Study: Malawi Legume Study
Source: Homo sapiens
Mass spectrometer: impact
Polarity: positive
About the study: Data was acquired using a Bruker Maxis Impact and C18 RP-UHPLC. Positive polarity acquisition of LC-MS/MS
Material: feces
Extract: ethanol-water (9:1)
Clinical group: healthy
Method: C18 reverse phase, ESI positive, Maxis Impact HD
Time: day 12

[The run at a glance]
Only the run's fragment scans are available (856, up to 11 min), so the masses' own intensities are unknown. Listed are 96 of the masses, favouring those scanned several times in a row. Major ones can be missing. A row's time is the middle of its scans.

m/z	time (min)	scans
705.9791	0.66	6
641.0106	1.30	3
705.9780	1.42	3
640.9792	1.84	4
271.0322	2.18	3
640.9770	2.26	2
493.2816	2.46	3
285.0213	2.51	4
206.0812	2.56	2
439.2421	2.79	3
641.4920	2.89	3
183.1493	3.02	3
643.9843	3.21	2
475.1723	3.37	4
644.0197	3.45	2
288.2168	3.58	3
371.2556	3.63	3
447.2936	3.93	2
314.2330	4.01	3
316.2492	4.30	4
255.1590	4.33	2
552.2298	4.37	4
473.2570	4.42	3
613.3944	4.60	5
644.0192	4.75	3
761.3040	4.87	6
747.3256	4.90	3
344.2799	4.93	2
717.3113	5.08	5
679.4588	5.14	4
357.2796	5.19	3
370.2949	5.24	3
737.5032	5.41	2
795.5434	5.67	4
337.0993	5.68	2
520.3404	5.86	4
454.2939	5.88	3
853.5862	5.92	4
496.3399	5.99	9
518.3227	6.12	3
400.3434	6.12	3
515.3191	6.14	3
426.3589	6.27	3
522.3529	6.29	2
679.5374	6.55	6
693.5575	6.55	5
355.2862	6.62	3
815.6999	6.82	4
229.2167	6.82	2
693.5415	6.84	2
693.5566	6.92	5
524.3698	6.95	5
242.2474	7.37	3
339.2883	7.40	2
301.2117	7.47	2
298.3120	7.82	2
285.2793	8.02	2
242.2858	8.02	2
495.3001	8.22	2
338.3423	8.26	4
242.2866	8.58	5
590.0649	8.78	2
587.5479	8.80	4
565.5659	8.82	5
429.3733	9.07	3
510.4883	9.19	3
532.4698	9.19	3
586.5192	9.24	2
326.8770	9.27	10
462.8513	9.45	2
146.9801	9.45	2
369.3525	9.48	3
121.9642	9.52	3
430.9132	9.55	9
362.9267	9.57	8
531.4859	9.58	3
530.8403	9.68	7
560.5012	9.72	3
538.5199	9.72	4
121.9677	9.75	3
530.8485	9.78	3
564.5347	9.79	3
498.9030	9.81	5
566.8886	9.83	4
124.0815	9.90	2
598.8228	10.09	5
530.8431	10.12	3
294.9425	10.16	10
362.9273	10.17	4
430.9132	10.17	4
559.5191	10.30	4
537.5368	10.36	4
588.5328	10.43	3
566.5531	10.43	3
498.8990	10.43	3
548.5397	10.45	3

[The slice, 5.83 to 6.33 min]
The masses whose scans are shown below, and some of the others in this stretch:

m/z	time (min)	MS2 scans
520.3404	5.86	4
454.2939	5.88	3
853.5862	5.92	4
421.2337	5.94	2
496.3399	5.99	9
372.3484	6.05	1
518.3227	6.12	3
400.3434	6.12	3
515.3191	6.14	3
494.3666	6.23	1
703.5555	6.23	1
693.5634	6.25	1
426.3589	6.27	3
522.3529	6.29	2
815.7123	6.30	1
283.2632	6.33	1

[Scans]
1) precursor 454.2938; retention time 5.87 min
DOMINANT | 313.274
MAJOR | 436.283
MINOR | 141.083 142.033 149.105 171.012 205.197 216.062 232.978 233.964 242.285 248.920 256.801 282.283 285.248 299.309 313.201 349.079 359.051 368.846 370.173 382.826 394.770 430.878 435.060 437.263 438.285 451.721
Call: Level 3: LPE 16:0 | C21H44NO7P | [M+H]+.
Peaks:
216.062 = C5H15NO6P+
242.285 = C16H36N+
313.274 = C19H37O3+
436.283 = C21H43NO6P+
437.263 = C21H42O7P+

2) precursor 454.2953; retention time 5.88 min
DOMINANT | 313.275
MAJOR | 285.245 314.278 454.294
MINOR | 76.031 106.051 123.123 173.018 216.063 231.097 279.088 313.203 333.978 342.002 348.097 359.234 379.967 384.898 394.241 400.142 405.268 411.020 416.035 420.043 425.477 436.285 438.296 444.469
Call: Level 3: LPE 16:0 | C21H44NO7P | [M+H]+. The spectrum gives chain length, not branching or attachment site.
Peaks:
106.051 = C3H8NO3+
216.063 = C5H15NO6P+
313.275 = C19H37O3+
359.234 = C19H36O4P+
436.285 = C21H43NO6P+
454.294 = C21H45NO7P+ precursor

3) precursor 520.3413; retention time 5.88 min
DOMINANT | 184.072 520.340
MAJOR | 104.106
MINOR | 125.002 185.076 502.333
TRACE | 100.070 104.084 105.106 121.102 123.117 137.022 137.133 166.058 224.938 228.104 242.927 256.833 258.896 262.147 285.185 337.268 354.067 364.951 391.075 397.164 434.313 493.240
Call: LPC 18:2, C26H50NO7P, [M+H]+; lysophosphatidylcholine by its class-specific fragments. The chain is known only by its carbons and double bonds.
Peaks:
104.106 = C5H14NO+
121.102 = C9H13+
123.117 = C9H15+
137.133 = C10H17+
502.333 = C26H49NO6P+
520.340 = C26H51NO7P+ precursor

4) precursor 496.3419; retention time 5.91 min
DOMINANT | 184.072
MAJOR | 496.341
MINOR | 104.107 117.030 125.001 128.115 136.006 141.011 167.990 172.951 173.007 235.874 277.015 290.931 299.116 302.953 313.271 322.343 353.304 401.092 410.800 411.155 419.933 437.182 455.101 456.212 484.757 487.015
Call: Fragments are those of a lysophosphatidylcholine. Mass fits LPC 16:0, C24H50NO7P, as [M+H]+. The spectrum gives chain length, not branching or attachment site.
Peaks:
104.107 = C5H14NO+
125.001 = C2H6O4P+
353.304 = C22H41O3+
496.341 = C24H51NO7P+ precursor

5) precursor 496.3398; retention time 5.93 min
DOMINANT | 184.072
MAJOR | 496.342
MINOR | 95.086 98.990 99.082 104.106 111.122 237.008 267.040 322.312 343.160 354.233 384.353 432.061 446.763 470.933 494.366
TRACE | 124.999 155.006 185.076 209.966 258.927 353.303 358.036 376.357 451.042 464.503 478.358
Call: Lipid: LPC 16:0 (C24H50NO7P, [M+H]+). The spectrum gives chain length, not branching or attachment site.
Peaks:
95.086 = C7H11+
104.106 = C5H14NO+
124.999 = C2H6O4P+
184.072 = C5H15NO4P+
322.312 = C21H40NO+
353.303 = C22H41O3+
496.342 = C24H51NO7P+ precursor

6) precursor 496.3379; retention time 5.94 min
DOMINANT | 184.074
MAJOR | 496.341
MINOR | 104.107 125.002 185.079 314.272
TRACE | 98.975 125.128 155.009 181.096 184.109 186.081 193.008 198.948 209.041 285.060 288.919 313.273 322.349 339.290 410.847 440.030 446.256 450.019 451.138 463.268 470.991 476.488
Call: Lipid: LPC 16:0 (C24H50NO7P, [M+H]+). Branching and the place of the chain on the backbone are not determined.
Peaks:
104.107 = C5H14NO+
184.074 = C5H15NO4P+
184.109 = C6H19NO3P+
496.341 = C24H51NO7P+ precursor

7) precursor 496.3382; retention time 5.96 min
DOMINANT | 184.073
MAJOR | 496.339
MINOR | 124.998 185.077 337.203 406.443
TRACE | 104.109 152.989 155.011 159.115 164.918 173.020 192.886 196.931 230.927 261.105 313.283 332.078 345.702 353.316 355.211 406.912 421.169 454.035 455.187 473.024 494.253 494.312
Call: Ion formula C24H51NO7P+; adduct and structure open. (p = 0.97).
Peaks:
184.073 = C5H15NO4P+
496.339 = C24H51NO7P+ precursor

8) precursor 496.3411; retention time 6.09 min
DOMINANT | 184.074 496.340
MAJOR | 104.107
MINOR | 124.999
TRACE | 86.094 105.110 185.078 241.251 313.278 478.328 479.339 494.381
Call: [M+H]+ of LPC 16:0, C24H50NO7P (rule-based lipid annotation).
Peaks:
104.107 = C5H14NO+
124.999 = C2H6O4P+
184.074 = C5H15NO4P+
478.328 = C24H49NO6P+
496.340 = C24H51NO7P+ precursor

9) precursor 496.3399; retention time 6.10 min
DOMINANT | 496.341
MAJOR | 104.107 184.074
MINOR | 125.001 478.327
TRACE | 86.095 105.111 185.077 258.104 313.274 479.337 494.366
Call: lysophosphatidylcholine; LPC 16:0; C24H50NO7P; [M+H]+. Branching and the place of the chain on the backbone are not determined.
Peaks:
86.095 = C5H12N+
104.107 = C5H14NO+
125.001 = C2H6O4P+
313.274 = C19H37O3+
478.327 = C24H49NO6P+
496.341 = C24H51NO7P+ precursor

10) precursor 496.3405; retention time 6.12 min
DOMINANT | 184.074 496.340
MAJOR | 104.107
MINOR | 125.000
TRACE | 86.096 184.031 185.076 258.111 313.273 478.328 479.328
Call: lysophosphatidylcholine; LPC 16:0; C24H50NO7P; [M+H]+.
Peaks:
104.107 = C5H14NO+
125.000 = C2H6O4P+
184.074 = C5H15NO4P+
313.273 = C19H37O3+
478.328 = C24H49NO6P+
496.340 = C24H51NO7P+ precursor

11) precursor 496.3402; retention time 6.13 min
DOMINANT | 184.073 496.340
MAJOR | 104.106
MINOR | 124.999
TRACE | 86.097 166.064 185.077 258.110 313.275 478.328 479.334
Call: Fragments are those of a lysophosphatidylcholine. Mass fits LPC 16:0, C24H50NO7P, as [M+H]+.
Peaks:
86.097 = C5H12N+
104.106 = C5H14NO+
124.999 = C2H6O4P+
184.073 = C5H15NO4P+
313.275 = C19H37O3+
478.328 = C24H49NO6P+
496.340 = C24H51NO7P+ precursor

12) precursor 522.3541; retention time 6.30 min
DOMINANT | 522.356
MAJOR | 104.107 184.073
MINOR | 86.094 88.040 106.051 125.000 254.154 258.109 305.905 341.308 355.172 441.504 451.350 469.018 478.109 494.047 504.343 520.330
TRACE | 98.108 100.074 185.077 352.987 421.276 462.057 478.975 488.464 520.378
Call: LPC 18:1, C26H52NO7P, [M+H]+; lysophosphatidylcholine by its class-specific fragments.
Peaks:
88.040 = C3H6NO2+
104.107 = C5H14NO+
106.051 = C3H8NO3+
125.000 = C2H6O4P+
184.073 = C5H15NO4P+
254.154 = C17H20NO+
258.109 = C8H21NO6P+
504.343 = C26H51NO6P+
522.356 = C26H53NO7P+ precursor

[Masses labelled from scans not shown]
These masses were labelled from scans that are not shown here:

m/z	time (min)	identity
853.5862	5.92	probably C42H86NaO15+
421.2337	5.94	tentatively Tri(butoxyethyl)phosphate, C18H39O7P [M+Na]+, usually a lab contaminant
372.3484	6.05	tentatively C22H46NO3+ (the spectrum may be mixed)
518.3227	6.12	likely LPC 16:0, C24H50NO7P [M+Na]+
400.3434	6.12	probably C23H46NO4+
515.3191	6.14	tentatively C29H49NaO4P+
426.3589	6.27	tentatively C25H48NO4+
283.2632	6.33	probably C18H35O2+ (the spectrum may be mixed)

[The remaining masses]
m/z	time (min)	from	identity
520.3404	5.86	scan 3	LPC 18:2, C26H50NO7P [M+H]+
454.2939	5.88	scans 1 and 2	LPE 16:0, C21H44NO7P [M+H]+
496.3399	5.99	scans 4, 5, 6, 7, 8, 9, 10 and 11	LPC 16:0, C24H50NO7P [M+H]+
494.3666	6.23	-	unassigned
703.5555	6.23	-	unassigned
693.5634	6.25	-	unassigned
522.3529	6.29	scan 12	LPC 18:1, C26H52NO7P [M+H]+
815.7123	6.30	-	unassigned